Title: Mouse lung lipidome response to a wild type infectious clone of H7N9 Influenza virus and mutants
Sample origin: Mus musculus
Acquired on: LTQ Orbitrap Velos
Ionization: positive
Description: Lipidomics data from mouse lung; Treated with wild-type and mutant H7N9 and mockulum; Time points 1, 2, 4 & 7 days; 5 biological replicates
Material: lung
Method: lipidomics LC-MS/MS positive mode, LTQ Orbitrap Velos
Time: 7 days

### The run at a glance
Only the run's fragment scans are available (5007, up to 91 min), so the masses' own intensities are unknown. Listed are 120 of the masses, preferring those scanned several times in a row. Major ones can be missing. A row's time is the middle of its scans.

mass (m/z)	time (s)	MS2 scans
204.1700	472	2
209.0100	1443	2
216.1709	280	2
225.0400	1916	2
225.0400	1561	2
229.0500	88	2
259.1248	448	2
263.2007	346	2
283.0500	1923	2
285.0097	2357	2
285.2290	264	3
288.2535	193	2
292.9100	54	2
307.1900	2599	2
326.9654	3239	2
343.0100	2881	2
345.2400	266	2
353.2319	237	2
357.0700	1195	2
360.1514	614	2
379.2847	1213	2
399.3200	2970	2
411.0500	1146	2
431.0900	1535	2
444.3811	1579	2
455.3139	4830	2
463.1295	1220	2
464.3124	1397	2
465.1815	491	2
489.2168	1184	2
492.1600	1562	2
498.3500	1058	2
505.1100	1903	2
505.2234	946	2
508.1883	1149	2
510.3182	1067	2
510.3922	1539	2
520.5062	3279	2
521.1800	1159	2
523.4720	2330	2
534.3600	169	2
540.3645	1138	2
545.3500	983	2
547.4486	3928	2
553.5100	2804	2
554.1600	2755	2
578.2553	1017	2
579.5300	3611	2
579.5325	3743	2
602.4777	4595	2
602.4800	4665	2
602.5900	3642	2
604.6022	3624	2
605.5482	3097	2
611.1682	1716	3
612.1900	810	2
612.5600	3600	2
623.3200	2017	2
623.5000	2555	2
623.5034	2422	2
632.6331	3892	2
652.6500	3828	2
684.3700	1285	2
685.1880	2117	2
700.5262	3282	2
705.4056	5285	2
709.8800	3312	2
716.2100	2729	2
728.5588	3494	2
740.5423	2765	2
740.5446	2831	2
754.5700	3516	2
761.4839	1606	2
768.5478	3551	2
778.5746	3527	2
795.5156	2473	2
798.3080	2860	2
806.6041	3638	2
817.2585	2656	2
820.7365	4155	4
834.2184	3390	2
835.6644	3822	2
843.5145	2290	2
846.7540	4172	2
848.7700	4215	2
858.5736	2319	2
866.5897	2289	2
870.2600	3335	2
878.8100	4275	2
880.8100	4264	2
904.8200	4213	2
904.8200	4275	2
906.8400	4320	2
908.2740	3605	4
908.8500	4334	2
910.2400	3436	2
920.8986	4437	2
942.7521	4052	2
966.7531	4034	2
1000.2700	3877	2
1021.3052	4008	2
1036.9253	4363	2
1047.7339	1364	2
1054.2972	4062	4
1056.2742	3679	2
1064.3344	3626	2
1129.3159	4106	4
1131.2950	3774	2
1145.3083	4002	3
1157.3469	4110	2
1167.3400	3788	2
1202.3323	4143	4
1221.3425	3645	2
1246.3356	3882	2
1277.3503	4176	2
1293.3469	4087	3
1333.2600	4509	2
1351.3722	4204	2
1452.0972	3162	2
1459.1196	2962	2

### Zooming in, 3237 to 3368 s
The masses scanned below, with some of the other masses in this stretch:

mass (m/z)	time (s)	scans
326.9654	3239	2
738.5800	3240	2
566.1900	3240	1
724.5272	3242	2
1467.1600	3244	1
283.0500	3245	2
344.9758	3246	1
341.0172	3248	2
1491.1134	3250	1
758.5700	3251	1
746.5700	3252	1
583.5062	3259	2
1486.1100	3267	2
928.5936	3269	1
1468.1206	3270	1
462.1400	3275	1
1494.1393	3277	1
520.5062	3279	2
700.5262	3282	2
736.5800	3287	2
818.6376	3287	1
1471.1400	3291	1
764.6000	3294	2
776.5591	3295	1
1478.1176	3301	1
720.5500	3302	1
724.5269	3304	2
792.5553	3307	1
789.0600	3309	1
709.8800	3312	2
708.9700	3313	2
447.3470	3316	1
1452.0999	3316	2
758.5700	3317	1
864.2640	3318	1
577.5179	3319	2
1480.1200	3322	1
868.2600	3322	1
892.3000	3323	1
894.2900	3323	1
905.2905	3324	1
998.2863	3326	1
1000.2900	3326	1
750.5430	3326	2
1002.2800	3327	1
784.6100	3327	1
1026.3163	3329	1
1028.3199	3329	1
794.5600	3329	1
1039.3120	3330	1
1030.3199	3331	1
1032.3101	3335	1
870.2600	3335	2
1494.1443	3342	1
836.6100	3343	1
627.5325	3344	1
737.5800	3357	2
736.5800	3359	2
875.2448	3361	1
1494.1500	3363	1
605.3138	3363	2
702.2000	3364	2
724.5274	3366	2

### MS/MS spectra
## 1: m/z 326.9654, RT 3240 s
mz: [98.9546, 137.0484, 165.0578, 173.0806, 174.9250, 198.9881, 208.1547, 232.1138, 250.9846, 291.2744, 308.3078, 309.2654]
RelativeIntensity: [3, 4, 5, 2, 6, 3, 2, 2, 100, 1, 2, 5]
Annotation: Tentative formulas, best first: C12H8ClN2O3S2+ 0.27.

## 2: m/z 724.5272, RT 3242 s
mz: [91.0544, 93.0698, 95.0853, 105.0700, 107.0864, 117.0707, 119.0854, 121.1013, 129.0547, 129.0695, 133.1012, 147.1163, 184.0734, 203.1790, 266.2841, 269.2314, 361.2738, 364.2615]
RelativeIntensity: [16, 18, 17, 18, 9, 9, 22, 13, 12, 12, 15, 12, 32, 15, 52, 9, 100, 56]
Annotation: Ion formula C41H75NO7P+; adduct and structure open. Likely class: Glycerophospholipids.
Peak assignments:
  364.2615: C18H39NO4P+
  361.2738: C23H37O3+
  266.2841: C18H36N+
  203.1790: C15H23+
  184.0734: C5H15NO4P+
  147.1163: C11H15+
  133.1012: C10H13+
  129.0695: C10H9+
  129.0547: C6H9O3+
  121.1013: C9H13+
  119.0854: C9H11+
  117.0707: C9H9+
  107.0864: C8H11+
  105.0700: C8H9+
  95.0853: C7H11+
  93.0698: C7H9+
  91.0544: C7H7+

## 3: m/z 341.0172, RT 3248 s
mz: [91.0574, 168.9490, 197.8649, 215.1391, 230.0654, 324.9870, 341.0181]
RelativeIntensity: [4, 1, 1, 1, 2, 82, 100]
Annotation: Likely inorganic or metal-containing ion.

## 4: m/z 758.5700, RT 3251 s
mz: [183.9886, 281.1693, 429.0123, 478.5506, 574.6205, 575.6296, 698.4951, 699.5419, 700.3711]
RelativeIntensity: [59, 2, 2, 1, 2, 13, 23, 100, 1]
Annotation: Tentative composition C40H82NNaO8P+. Another ion of the same compound would help confirm this. Much of the strong signal is not assigned to this ion.

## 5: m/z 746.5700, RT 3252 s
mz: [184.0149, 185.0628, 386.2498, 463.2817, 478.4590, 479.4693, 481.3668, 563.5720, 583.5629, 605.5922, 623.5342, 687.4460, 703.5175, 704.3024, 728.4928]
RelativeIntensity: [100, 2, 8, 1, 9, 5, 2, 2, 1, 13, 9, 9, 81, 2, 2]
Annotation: A weak lead: PC 33:1, C41H80NO8P, [M+H]+. This scan alone may not settle the call.

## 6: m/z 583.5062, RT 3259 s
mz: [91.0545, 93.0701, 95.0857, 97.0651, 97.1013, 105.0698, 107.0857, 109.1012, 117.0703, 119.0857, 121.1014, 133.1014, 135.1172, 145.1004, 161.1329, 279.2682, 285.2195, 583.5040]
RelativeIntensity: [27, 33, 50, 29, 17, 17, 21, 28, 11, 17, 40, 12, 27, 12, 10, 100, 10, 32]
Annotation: Tentative composition C39H67O3+.
Peak assignments:
  583.5040: precursor
  279.2682: C19H35O+
  161.1329: C12H17+
  145.1004: C11H13+
  135.1172: C10H15+
  133.1014: C10H13+
  121.1014: C9H13+
  119.0857: C9H11+
  117.0703: C9H9+
  109.1012: C8H13+
  107.0857: C8H11+
  105.0698: C8H9+
  97.1013: C7H13+
  97.0651: C6H9O+
  95.0857: C7H11+
  93.0701: C7H9+
  91.0545: C7H7+

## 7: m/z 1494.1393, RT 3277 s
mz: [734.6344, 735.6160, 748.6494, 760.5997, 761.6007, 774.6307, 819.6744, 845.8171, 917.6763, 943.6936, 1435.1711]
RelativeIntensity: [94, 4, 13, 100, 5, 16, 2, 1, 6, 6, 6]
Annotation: Tentative composition C80H164N2NaO16P2+. Another ion of the same compound would help confirm this. Much of the strong signal is not assigned to this ion.

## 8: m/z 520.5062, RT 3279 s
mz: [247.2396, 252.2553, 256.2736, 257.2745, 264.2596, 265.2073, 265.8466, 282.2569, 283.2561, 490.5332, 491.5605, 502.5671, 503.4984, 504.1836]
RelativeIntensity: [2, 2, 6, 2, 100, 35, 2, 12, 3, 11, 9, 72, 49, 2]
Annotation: Ion formula C34H66NO2+; adduct and structure open. This scan alone may not settle the call. Much of the strong signal is not assigned to this ion.

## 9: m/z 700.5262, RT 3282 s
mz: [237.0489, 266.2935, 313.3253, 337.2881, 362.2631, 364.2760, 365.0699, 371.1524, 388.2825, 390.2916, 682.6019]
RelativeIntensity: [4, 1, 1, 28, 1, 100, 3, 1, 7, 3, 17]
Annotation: Ion formula C39H75NO7P+; adduct and structure open. Likely class: Glycerophospholipids. This scan alone may not settle the call.

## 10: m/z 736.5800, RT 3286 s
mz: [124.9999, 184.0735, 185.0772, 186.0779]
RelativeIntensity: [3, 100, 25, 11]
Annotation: A weak lead: PC O-32:0;O, C40H82NO8P, [M+H]+.
Peak assignments:
  184.0735: C5H15NO4P+

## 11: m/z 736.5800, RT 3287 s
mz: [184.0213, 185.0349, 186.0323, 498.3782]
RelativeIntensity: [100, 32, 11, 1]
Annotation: Tentative composition C40H83NO8P+. This scan alone may not settle the call.

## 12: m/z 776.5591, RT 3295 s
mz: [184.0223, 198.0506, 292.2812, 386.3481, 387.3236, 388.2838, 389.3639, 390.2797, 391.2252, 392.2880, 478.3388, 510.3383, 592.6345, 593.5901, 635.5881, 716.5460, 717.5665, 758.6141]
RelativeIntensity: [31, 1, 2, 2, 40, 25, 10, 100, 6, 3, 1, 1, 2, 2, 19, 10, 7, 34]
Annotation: A weak lead: PE 40:5, C45H80NO8P, [M+H-H2O]+. This scan alone may not settle the call.
Peak assignments:
  390.2797: C27H36NO+
  389.3639: C23H49O4+
  388.2838: C24H38NO3+

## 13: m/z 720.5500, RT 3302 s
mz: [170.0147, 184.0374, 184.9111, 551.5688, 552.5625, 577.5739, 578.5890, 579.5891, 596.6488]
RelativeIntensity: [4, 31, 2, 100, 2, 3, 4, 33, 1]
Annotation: Tentative formulas, best first: C39H79NO8P+ 0.30.

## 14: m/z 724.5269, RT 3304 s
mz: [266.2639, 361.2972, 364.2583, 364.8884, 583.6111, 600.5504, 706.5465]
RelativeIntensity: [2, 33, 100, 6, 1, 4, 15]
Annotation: Tentative composition C41H75NO7P+.

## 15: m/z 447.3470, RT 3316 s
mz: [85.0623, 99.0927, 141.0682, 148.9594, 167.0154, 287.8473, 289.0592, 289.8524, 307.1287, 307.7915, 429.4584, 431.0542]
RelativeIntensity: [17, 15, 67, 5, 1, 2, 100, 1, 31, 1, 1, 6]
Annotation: Tentative composition C28H47O4+. This scan alone may not settle the call. Much of the strong signal is not assigned to this ion.

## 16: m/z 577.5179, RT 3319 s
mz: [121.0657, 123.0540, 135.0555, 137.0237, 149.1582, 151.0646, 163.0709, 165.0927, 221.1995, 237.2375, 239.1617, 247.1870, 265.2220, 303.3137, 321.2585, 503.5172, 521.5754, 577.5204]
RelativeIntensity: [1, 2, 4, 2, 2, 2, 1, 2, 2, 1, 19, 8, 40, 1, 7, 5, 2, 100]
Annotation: Ion formula C37H69O4+; adduct and structure open. This scan alone may not settle the call.

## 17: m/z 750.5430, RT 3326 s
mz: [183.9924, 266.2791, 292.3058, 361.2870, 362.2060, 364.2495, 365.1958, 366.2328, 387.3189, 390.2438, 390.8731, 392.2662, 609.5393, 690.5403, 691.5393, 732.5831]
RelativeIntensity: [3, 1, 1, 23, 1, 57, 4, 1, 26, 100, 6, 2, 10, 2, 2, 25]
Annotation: Likely the lipid PE 38:4 (C43H78NO8P, [M+H-H2O]+).
Peak assignments:
  609.5393: C38H74O3P+
  390.2438: C26H32NO2+
  364.2495: C21H34NO4+
  361.2870: C20H42O3P+

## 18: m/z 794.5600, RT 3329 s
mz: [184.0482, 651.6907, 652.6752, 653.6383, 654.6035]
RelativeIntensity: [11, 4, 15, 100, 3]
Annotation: Tentative composition C45H79NO8P+. What was isolated is the M+2 isotope of that ion.

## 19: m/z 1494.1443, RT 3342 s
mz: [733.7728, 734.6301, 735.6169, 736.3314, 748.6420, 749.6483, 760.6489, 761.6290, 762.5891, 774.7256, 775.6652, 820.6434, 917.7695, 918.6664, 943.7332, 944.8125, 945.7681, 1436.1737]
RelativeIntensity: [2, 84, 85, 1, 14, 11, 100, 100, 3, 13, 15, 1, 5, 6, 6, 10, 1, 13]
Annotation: Tentative composition C80H164N2NaO16P2+. Another ion of the same compound would help confirm this. Much of the strong signal is not assigned to this ion.

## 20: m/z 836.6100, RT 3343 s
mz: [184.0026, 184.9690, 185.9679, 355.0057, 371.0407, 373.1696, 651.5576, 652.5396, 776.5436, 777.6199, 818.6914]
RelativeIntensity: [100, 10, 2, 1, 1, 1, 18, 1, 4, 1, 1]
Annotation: Tentative composition C44H86NO13+. This scan alone may not settle the call.
Peak assignments:
  651.5576: C40H75O6+

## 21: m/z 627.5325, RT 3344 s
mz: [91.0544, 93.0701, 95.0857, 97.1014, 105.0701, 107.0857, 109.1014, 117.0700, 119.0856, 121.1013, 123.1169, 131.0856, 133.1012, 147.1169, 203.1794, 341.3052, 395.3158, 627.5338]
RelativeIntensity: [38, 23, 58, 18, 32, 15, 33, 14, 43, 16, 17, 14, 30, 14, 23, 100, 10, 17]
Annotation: Tentative composition C41H71O4+.
Peak assignments:
  627.5338: precursor
  395.3158: C24H43O4+
  341.3052: C21H41O3+
  203.1794: C15H23+
  147.1169: C11H15+
  133.1012: C10H13+
  131.0856: C10H11+
  123.1169: C9H15+
  121.1013: C9H13+
  119.0856: C9H11+
  117.0700: C9H9+
  109.1014: C8H13+
  107.0857: C8H11+
  105.0701: C8H9+
  97.1014: C7H13+
  95.0857: C7H11+
  93.0701: C7H9+
  91.0544: C7H7+

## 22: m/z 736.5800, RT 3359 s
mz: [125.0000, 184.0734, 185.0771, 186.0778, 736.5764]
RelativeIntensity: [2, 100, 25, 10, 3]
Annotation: A weak lead: PC O-32:0;O, C40H82NO8P, [M+H]+.
Peak assignments:
  184.0734: C5H15NO4P+

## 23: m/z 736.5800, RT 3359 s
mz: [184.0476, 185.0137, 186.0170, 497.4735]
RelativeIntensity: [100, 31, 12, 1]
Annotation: Tentative composition C40H83NO8P+. This scan alone may not settle the call. Much of the strong signal is not assigned to this ion.

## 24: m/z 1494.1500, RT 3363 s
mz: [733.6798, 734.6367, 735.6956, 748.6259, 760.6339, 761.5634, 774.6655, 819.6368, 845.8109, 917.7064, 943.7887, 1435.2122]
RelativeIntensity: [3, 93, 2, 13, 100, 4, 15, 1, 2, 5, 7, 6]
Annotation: Tentative composition C80H164N2NaO16P2+. Another ion of the same compound would help confirm this. Much of the strong signal is not assigned to this ion.

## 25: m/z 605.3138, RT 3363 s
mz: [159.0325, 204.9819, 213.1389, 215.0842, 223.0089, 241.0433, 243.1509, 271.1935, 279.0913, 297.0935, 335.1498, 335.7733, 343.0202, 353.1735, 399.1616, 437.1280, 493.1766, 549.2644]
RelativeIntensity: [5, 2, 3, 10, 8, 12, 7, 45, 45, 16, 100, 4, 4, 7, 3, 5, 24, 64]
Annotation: Ion formula C33H51O6P2+; adduct and structure open. This scan alone may not settle the call.

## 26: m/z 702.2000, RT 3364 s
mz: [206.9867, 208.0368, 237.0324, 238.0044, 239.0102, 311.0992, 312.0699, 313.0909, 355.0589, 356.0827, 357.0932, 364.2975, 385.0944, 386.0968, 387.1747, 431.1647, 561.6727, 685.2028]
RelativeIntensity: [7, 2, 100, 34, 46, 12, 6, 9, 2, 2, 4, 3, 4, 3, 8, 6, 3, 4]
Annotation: Tentative formulas, best first: C31H37NNaO16+ 0.20; C26H41NO19P+ 0.17.

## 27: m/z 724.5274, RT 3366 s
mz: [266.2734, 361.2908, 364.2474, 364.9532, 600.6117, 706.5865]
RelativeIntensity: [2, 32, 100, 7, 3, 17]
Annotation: Tentative composition C41H75NO7P+. Likely class: Glycerophospholipids. This scan alone may not settle the call.
Peak assignments:
  364.2474: C21H34NO4+
  361.2908: C27H37+

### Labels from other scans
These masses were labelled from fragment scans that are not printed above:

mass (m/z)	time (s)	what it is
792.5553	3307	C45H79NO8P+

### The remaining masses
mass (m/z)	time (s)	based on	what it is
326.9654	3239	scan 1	no label
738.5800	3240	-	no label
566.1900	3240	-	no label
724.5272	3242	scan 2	C41H75NO7P+
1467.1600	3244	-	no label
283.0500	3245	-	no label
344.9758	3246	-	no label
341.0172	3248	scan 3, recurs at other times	probably an inorganic or metal-containing ion (perhaps background, or a peak's tail)
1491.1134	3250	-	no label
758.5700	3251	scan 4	tentatively C40H82NNaO8P+ (the spectrum may be mixed)
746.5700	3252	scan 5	tentatively PC 33:1, C41H80NO8P [M+H]+
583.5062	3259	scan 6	tentatively C39H67O3+
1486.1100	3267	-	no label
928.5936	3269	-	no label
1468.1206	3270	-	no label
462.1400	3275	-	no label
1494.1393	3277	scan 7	tentatively C80H164N2NaO16P2+ (the spectrum may be mixed)
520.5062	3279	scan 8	probably C34H66NO2+ (the spectrum may be mixed)
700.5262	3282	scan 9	probably C39H75NO7P+
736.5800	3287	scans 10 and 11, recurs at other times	tentatively PC O-32:0;O, C40H82NO8P [M+H]+ (perhaps background, or a peak's tail)
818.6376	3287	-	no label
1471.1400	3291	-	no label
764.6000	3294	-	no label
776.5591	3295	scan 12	tentatively PE 40:5, C45H80NO8P [M+H-H2O]+
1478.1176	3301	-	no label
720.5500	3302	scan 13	no label
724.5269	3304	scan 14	tentatively C41H75NO7P+
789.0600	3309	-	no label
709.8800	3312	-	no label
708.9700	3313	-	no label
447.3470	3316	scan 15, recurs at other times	tentatively C28H47O4+ (the spectrum may be mixed) (perhaps background, or a peak's tail)
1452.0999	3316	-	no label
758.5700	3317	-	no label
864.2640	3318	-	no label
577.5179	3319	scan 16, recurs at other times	probably C37H69O4+ (perhaps background, or a peak's tail)
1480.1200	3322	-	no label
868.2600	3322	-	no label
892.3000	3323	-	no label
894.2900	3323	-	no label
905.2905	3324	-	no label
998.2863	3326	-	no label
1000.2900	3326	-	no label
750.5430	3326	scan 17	likely PE 38:4, C43H78NO8P [M+H-H2O]+
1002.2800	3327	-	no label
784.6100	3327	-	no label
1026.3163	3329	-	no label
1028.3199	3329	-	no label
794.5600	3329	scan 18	perhaps an isotope peak of C45H79NO8P+
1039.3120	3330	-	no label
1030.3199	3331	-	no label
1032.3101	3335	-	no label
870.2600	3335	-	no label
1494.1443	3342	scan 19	tentatively C80H164N2NaO16P2+ (the spectrum may be mixed)
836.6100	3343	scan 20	tentatively C44H86NO13+
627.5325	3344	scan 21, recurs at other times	tentatively C41H71O4+ (perhaps background, or a peak's tail)
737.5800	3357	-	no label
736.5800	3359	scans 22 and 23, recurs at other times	tentatively PC O-32:0;O, C40H82NO8P [M+H]+ (perhaps background, or a peak's tail)
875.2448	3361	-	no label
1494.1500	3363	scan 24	tentatively C80H164N2NaO16P2+ (the spectrum may be mixed)
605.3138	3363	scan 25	probably C33H51O6P2+
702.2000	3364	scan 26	no label
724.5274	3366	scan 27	tentatively C41H75NO7P+